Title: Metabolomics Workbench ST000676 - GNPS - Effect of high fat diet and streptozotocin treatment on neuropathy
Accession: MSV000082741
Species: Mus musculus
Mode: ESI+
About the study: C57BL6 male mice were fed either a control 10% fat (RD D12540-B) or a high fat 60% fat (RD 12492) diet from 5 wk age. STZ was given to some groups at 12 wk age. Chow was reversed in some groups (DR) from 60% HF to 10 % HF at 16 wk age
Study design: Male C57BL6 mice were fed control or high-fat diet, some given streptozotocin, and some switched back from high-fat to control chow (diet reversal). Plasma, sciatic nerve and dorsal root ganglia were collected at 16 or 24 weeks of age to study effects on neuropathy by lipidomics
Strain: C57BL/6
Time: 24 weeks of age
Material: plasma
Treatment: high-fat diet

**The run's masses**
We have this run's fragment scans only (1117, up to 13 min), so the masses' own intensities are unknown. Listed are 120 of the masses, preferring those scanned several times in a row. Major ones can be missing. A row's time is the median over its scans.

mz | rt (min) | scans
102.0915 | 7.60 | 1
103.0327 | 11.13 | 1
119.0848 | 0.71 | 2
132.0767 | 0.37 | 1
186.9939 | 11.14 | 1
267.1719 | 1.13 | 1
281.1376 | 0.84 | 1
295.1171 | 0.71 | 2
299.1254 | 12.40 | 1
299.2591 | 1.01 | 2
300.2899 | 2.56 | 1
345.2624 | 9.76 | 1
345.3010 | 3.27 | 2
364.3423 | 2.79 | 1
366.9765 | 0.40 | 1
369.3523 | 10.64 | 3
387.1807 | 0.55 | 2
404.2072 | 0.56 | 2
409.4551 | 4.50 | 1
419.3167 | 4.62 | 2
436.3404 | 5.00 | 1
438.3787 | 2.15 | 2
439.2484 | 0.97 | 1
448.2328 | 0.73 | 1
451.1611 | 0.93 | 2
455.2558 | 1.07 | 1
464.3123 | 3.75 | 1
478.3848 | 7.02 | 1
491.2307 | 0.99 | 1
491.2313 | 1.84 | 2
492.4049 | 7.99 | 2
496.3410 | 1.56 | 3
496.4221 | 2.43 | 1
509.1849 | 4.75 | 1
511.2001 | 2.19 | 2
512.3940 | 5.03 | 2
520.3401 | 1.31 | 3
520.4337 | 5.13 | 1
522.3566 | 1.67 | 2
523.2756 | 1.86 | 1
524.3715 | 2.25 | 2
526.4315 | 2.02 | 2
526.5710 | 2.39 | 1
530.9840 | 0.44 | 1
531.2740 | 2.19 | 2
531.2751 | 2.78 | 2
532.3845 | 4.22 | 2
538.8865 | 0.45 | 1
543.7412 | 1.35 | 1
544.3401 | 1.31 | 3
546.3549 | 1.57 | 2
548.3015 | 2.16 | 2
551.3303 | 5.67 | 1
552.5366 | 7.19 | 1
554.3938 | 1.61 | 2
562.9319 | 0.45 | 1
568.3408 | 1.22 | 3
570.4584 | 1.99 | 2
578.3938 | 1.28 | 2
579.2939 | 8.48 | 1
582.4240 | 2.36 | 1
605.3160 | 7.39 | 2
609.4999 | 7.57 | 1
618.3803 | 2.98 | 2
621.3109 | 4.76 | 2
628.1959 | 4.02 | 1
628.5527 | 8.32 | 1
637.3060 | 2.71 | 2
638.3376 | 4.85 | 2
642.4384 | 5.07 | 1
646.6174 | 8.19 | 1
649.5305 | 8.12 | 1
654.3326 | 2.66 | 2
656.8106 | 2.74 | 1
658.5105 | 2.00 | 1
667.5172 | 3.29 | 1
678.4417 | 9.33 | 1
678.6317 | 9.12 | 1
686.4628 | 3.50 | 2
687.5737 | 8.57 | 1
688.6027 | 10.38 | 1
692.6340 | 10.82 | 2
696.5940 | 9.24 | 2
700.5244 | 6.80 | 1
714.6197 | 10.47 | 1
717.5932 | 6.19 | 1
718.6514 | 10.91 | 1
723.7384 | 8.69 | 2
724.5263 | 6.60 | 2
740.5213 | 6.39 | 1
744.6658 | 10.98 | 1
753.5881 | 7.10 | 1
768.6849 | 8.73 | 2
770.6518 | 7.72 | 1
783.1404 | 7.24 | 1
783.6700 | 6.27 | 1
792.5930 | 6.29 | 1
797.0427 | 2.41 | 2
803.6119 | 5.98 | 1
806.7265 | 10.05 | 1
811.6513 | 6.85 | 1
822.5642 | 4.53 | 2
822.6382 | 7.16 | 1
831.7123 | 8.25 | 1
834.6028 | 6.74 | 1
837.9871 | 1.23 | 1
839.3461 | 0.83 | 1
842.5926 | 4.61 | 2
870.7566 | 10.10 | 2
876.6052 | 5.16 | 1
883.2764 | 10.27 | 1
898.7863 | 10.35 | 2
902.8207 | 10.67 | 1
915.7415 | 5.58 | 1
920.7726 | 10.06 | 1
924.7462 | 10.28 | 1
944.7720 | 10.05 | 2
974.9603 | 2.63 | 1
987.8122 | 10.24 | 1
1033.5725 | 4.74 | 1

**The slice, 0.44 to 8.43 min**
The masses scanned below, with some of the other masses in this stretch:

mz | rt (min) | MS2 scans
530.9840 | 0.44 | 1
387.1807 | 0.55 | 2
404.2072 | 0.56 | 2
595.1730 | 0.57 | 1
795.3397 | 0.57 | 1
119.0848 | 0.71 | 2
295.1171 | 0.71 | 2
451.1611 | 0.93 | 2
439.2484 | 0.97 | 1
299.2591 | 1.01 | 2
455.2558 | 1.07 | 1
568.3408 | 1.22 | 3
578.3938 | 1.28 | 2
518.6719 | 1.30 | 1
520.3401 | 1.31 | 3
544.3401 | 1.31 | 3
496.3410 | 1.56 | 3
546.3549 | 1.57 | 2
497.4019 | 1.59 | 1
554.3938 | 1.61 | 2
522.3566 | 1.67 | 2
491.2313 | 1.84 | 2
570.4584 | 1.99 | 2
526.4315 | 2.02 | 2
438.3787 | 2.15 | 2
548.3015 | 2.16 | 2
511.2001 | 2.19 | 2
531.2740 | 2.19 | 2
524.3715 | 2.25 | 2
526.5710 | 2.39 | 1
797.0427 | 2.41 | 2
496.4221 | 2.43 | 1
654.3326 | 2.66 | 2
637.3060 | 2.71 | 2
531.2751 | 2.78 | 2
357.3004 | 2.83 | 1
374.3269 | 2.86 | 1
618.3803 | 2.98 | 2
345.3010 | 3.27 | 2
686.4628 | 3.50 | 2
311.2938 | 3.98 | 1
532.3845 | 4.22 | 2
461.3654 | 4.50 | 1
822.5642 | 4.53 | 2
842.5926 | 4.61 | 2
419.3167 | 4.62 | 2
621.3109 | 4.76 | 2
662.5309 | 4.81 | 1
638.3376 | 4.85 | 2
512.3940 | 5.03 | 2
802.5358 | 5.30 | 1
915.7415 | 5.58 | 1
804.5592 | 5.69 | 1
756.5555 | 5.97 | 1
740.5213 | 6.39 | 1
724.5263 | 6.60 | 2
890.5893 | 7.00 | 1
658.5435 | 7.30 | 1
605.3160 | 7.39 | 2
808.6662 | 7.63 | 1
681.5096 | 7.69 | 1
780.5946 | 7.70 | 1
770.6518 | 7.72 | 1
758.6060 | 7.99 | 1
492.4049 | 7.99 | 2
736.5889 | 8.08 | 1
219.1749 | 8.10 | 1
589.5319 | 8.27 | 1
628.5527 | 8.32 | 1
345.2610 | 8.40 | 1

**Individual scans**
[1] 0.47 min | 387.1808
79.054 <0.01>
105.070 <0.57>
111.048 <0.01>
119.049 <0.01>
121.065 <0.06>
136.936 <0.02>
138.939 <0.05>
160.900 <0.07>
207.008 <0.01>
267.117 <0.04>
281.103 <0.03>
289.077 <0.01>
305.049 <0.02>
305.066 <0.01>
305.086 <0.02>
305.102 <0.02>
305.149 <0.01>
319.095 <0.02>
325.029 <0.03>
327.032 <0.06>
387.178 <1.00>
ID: Tentatively Cc1ccc(C2OC3COC(c4ccc(C)cc4)OC3C(C(O)CO)O2)cc1 (C22H26O6, [M+H]+). This scan alone may not settle the call. (p = 0.56).
Peak assignments: m/z 105.070 C8H9+; m/z 121.065 C8H9O+; m/z 267.117 C21H15+; m/z 281.103 C14H17O6+; m/z 387.178 C22H27O6+ precursor
Structure candidates for C22H26O6 [M+H]+, most likely first: 56% Cc1ccc(C2OC3COC(c4ccc(C)cc4)OC3C(C(O)CO)O2)cc1; 4% Cc1ccc(COC2OC3COC(c4ccc(C)cc4)OC3C(O)C2O)cc1; 40% not listed

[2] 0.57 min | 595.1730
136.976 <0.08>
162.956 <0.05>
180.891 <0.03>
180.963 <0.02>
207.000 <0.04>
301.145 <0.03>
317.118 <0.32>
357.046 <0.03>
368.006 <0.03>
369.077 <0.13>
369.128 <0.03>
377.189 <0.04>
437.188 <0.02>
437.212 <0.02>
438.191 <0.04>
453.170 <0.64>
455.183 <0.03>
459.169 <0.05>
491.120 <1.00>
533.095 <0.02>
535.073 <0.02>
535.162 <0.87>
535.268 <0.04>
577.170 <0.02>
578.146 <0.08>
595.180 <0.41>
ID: Candidate ion formulas, none certain: C33H27N2O9+ 0.13. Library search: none.

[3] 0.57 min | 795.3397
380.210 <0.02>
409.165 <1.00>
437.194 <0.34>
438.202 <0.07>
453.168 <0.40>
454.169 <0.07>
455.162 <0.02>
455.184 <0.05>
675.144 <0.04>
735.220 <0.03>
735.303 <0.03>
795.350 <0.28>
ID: Elutes with scan 1, and the two masses fit one molecule, C22H26O6, as [M+H]+ there and [2M+Na]+ here. The ion is then C44H52NaO12+.

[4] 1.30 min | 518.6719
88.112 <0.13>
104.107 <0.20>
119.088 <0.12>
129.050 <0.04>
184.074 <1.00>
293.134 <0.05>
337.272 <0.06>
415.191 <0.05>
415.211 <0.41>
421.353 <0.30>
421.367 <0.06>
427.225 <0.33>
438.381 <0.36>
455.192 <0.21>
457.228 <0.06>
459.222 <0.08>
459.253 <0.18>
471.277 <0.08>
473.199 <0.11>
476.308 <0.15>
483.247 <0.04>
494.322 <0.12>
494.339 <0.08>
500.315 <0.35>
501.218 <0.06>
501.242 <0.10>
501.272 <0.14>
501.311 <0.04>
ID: By mass alone: 104.107 C5H14NO+, 88.112 C5H14N+. Possible markers: 104.107 (choline). No confident formula. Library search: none.

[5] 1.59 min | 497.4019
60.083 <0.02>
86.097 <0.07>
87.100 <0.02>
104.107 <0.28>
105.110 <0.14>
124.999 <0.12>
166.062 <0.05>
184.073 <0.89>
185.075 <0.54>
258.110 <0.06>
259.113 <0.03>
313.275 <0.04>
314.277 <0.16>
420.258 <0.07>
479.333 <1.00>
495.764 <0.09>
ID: By mass alone: 104.107 C5H14NO+, 86.097 C5H12N+. Possible markers: 104.107 (choline). No confident formula. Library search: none.

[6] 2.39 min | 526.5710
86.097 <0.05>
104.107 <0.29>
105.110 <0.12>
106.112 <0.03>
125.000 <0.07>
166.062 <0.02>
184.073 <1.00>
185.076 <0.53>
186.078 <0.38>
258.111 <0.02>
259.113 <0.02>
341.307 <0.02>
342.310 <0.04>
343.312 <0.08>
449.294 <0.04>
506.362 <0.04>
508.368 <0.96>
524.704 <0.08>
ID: By mass alone: 104.107 C5H14NO+, 86.097 C5H12N+. Possible markers: 104.107 (choline). No confident formula. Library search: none.

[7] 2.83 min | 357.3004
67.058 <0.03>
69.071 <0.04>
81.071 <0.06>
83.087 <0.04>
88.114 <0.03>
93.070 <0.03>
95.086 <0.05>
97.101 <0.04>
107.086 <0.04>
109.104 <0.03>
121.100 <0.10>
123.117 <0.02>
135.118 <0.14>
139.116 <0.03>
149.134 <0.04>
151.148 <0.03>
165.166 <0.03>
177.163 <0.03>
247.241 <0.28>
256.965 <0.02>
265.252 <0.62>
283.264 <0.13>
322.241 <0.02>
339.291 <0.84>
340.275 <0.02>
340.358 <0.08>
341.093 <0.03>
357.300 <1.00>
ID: The ion is C21H41O4+. (p = 1.00). Class: Glycerolipids.
Peak assignments: m/z 69.071 C5H9+; m/z 81.071 C6H9+; m/z 95.086 C7H11+; m/z 97.101 C7H13+; m/z 107.086 C8H11+; m/z 121.100 C9H13+; m/z 135.118 C10H15+; m/z 247.241 C18H31+; m/z 265.252 C18H33O+ (C3H8O3 lost); m/z 283.264 C18H35O2+ (C3H6O2 lost); m/z 339.291 C21H39O3+ (H2O lost); m/z 357.300 C21H41O4+ precursor

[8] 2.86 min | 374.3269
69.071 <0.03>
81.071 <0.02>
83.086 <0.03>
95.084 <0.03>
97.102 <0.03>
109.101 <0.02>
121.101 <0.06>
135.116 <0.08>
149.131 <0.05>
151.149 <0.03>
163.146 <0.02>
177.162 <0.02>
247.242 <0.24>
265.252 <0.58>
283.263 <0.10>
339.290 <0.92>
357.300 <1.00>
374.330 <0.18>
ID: [M+NH4]+ of MG 18:1, C21H40O4. (p = 0.91).
Peak assignments: m/z 121.101 C9H13+; m/z 135.116 C10H15+; m/z 247.242 C18H31+; m/z 265.252 C18H33O+; m/z 283.263 C18H35O2+ (C3H9NO2 lost); m/z 339.290 C21H39O3+ (H2O + NH3 lost); m/z 357.300 C21H41O4+ (NH3 lost); m/z 374.330 C21H44NO4+ precursor

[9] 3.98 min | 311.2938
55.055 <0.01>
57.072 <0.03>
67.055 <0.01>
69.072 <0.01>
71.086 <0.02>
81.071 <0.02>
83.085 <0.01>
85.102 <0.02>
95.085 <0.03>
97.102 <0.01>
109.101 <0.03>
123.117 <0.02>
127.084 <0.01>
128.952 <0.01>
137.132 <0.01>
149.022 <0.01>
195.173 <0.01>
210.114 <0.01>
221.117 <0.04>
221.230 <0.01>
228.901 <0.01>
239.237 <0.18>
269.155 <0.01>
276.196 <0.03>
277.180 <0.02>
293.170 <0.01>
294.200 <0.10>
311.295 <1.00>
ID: The ion is C20H39O2+. (p = 0.94). Class: Fatty Acyls.
Peak assignments: m/z 55.055 C4H7+; m/z 67.055 C5H7+; m/z 71.086 C5H11+; m/z 81.071 C6H9+; m/z 83.085 C6H11+; m/z 85.102 C6H13+; m/z 95.085 C7H11+; m/z 97.102 C7H13+; m/z 109.101 C8H13+; m/z 123.117 C9H15+; m/z 137.132 C10H17+; m/z 239.237 C16H31O+ (C4H8O lost); m/z 311.295 C20H39O2+ precursor
Structure candidates for C20H40O3 [M+H-H2O]+, most likely first: 8% 3-hydroxybutyl hexadecanoate, CCCCCCCCCCCCCCCC(=O)OCCC(C)O; 6% 2-hydroxybutyl hexadecanoate, CCCCCCCCCCCCCCCC(=O)OCC(O)CC; 86% not listed

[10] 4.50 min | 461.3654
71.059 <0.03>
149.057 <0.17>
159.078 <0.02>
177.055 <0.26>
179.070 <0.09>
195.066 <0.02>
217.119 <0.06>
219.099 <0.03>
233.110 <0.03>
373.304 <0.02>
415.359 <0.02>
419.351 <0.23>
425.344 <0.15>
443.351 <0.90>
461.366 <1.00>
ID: The ion is C29H49O4+. (p = 0.99). Class: Prenol lipids.
Peak assignments: m/z 177.055 C10H9O3+; m/z 179.070 C10H11O3+; m/z 419.351 C27H47O3+ (C2H2O lost); m/z 443.351 C29H47O3+ (H2O lost); m/z 461.366 C29H49O4+ precursor
Structure candidates for C29H48O4 [M+H]+, most likely first: 27% Cc1c(C)c2c(c(C(=O)O)c1O)CCC(C)(CCCC(C)CCCC(C)CCCC(C)C)O2; 23% Cc1c(O)c(C)c(C(=O)O)c2c1CCC(C)(CCCC(C)CCCC(C)CCCC(C)C)O2; 5% Cc1c(O)c(C(=O)O)c(C)c2c1CCC(C)(CCCC(C)CCCC(C)CCCC(C)C)O2 (in silico); 4% CCCCCCCCCCCCCCCCC1(C)CCc2c(c(C)c(C)c(O)c2C(=O)O)O1; 41% not listed

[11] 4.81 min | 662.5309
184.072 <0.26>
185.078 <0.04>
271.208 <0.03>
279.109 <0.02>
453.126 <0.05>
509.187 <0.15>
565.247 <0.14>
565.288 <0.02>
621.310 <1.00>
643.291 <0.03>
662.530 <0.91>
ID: Ion formula probably C36H74N2O6P+. What was isolated is the M+1 isotope of that ion.

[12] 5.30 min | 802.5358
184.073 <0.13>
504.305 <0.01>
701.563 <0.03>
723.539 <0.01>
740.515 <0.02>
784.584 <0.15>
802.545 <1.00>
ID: phosphatidylcholine; PC 38:8; C46H76NO8P; [M+H]+.
Peak assignments: m/z 184.073 C5H15NO4P+; m/z 740.515 C45H73O6P+•; m/z 802.545 C46H77NO8P+ precursor

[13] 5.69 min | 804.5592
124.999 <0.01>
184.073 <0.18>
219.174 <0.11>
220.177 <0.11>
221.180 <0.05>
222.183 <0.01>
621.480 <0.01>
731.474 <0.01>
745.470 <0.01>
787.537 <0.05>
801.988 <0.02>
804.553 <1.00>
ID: Level 3: PC 38:7 | C46H78NO8P | [M+H]+.
Peak assignments: m/z 184.073 C5H15NO4P+; m/z 219.174 C15H23O+; m/z 804.553 C46H79NO8P+ precursor

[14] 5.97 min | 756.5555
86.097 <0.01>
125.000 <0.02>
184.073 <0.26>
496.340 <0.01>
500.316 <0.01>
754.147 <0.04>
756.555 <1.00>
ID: [M+H]+ of PC 34:3, C42H78NO8P (rule-based lipid annotation).
Peak assignments: m/z 125.000 C2H6O4P+; m/z 184.073 C5H15NO4P+; m/z 496.340 C24H51NO7P+; m/z 756.555 C42H79NO8P+ precursor

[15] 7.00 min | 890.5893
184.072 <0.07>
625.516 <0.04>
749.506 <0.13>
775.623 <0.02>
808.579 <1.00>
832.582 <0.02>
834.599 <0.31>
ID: Probably PS 42:4, C48H86NO10P, as [M+Na]+. Another ion of the same compound would help confirm this. (p = 0.76)

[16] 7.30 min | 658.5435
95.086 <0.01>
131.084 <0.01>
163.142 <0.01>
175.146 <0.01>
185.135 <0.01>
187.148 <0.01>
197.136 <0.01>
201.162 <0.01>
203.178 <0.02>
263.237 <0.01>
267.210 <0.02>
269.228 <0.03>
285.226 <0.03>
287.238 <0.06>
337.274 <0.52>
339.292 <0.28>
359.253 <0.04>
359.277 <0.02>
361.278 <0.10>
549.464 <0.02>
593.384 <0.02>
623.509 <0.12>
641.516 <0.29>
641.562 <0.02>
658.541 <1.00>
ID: The ion is C41H72NO5+. (p = 1.00). Class: Glycerolipids.
Peak assignments: m/z 267.210 C20H27+; m/z 269.228 C20H29+; m/z 287.238 C20H31O+; m/z 337.274 C21H37O3+; m/z 361.278 C26H35N+•; m/z 641.516 C41H69O5+ (NH3 lost); m/z 658.541 C41H72NO5+ precursor

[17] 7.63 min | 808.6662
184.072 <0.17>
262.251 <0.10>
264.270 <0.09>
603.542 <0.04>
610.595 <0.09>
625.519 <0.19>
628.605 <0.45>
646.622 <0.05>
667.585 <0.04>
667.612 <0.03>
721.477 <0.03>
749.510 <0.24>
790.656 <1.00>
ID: Ion C48H90NO8+, likely [M+H]+ of C48H89NO8; structure open. (p = 0.98). Class: Sphingolipids.
Peak assignments: m/z 262.251 C18H32N+; m/z 264.270 C18H34N+; m/z 610.595 C42H76NO+; m/z 628.605 C42H78NO2+; m/z 667.585 C41H79O6+; m/z 790.656 C48H88NO7+ (H2O lost)

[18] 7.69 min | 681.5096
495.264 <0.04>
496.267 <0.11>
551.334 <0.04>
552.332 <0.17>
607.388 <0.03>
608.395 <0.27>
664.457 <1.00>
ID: Ion formula probably C41H70NaO6+. Another ion of the same compound would help confirm this. Some main peaks are unassigned, so the spectrum may be mixed.

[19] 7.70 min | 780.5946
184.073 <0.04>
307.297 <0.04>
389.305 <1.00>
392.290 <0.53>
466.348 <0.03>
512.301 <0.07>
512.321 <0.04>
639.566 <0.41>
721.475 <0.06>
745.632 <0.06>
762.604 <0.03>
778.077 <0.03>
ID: The ion is C45H83NO7P+. (p = 1.00). Class: Glycerophospholipids.
Peak assignments: m/z 389.305 C25H41O3+; m/z 392.290 C20H43NO4P+

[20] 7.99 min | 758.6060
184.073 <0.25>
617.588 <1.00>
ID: The ion is C43H85NO7P+. (p = 0.98). Class: Glycerophospholipids.
Peak assignments: m/z 184.073 C5H15NO4P+; m/z 617.588 C41H77O3+

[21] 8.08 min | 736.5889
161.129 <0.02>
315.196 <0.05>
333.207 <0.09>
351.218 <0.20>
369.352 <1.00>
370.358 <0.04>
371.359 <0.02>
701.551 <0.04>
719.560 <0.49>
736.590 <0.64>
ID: Ion C47H78NO5+, likely [M+NH4]+ of C47H74O5; structure open. (p = 0.94). Class: Steroids and steroid derivatives.
Peak assignments: m/z 315.196 C20H27O3+; m/z 333.207 C20H29O4+; m/z 351.218 C20H31O5+; m/z 369.352 C27H45+; m/z 719.560 C47H75O5+ (NH3 lost); m/z 736.590 C47H78NO5+ precursor

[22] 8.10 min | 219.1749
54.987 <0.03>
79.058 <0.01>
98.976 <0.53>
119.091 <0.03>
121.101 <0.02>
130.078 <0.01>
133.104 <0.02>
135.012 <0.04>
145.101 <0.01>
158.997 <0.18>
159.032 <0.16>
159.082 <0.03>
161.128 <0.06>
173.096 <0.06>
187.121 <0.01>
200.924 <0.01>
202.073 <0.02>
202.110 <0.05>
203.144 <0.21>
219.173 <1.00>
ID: Ion formula probably C15H23O+. The call may need more than this one scan.

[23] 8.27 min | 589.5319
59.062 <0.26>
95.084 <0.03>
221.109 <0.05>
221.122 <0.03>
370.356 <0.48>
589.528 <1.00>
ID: The ion is C37H69N2O3+. Another ion of the same compound would help confirm this. (p = 0.95)

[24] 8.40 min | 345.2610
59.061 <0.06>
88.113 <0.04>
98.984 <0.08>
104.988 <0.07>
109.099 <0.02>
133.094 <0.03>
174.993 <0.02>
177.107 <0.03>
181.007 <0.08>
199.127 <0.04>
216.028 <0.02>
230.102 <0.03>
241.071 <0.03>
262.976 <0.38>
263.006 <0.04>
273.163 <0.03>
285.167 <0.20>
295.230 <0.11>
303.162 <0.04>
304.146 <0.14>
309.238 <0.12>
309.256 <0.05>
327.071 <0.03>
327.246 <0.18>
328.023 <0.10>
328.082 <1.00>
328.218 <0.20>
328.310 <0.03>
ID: Precursor loses 2 H2O to 309.238. By mass alone: 59.061 C2H7N2+. No confident formula. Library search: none.

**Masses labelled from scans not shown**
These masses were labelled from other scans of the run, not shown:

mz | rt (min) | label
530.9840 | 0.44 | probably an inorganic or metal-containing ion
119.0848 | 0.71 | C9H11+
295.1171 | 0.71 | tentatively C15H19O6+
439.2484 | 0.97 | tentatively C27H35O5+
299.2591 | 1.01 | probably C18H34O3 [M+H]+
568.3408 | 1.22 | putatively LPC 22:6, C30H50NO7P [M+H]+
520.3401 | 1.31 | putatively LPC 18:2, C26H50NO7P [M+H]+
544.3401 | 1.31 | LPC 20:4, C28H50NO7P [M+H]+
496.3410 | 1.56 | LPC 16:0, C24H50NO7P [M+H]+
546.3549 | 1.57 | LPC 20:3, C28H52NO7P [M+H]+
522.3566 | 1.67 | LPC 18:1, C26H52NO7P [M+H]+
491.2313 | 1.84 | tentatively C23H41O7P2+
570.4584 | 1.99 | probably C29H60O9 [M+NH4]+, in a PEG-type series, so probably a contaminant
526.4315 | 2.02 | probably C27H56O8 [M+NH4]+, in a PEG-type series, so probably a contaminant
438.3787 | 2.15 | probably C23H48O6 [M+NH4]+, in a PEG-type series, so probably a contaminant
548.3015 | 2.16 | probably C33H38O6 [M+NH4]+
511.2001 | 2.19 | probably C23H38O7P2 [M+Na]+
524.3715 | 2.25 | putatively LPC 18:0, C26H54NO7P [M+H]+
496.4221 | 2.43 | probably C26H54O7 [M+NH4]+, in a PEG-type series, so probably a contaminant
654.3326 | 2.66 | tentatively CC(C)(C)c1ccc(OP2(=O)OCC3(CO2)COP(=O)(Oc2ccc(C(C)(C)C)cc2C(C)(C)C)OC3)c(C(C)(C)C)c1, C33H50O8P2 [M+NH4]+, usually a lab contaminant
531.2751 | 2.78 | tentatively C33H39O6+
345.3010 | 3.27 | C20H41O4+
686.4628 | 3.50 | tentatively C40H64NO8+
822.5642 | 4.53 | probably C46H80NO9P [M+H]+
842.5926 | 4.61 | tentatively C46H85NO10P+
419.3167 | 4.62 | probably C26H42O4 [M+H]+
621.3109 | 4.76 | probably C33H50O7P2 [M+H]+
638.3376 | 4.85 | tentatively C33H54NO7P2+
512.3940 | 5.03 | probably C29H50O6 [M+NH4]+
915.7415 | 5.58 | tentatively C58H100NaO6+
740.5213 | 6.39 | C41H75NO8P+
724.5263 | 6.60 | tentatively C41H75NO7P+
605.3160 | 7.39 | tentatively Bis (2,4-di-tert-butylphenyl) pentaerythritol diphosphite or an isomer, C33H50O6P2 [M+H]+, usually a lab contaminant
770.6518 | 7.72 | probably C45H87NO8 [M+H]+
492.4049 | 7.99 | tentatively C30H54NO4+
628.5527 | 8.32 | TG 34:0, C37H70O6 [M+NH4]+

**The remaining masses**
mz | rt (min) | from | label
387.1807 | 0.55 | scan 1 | tentatively Cc1ccc(C2OC3COC(c4ccc(C)cc4)OC3C(C(O)CO)O2)cc1, C22H26O6 [M+H]+
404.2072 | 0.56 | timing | probably [M+NH4]+ of the molecule that gives 387.1807 (C22H26O6)
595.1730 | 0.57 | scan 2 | not assigned
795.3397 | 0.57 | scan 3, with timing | probably [2M+Na]+ of the molecule that gives 387.1807 (C22H26O6)
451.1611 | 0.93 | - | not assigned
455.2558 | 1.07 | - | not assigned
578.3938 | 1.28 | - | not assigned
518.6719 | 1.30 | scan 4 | not assigned
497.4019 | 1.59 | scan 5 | not assigned
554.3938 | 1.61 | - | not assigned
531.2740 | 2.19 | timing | probably [M+H]+ of the molecule that gives 548.3015 (C33H38O6)
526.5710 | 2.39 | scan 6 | not assigned
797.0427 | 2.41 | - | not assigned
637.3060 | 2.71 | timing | probably [M+H]+ of the molecule that gives 654.3326 (C33H50O8P2), usually a lab contaminant
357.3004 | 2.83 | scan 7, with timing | probably [M+H]+ of the molecule that gives 374.3269 (MG 18:1)
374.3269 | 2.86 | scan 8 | MG 18:1, C21H40O4 [M+NH4]+
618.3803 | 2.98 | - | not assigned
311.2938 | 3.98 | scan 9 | C20H39O2+
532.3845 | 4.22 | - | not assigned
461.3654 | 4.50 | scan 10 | C29H49O4+
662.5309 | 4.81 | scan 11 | perhaps an isotope peak of C36H74N2O6P+
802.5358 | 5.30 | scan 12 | PC 38:8, C46H76NO8P [M+H]+
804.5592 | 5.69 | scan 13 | PC 38:7, C46H78NO8P [M+H]+
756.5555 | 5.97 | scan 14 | PC 34:3, C42H78NO8P [M+H]+
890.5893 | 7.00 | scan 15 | likely PS 42:4, C48H86NO10P [M+Na]+
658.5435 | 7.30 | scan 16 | C41H72NO5+
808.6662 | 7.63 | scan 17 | probably C48H89NO8 [M+H]+
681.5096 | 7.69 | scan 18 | tentatively C41H70NaO6+ (the spectrum may be mixed)
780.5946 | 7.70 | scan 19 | C45H83NO7P+
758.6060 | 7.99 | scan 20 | C43H85NO7P+
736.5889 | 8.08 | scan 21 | probably C47H74O5 [M+NH4]+
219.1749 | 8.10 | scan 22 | tentatively C15H23O+
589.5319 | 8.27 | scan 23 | probably C37H69N2O3+
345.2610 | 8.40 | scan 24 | not assigned

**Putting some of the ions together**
- At 0.55 min, 3 masses probably come from one molecule, tentatively Cc1ccc(C2OC3COC(c4ccc(C)cc4)OC3C(C(O)CO)O2)cc1 (C22H26O6): 387.1807 [M+H]+, 404.2072 [M+NH4]+ and 795.3397 [2M+Na]+.
- At 2.16 min, 2 masses probably come from one molecule, C33H38O6: 548.3015 [M+NH4]+ and 531.2740 [M+H]+.
- At 2.66 min, 2 masses probably come from one molecule, tentatively CC(C)(C)c1ccc(OP2(=O)OCC3(CO2)COP(=O)(Oc2ccc(C(C)(C)C)cc2C(C)(C)C)OC3)c(C(C)(C)C)c1 (C33H50O8P2), usually a lab contaminant: 654.3326 [M+NH4]+ and 637.3060 [M+H]+.
- At 2.86 min, 2 masses probably come from one molecule, MG 18:1 (C21H40O4): 374.3269 [M+NH4]+ and 357.3004 [M+H]+.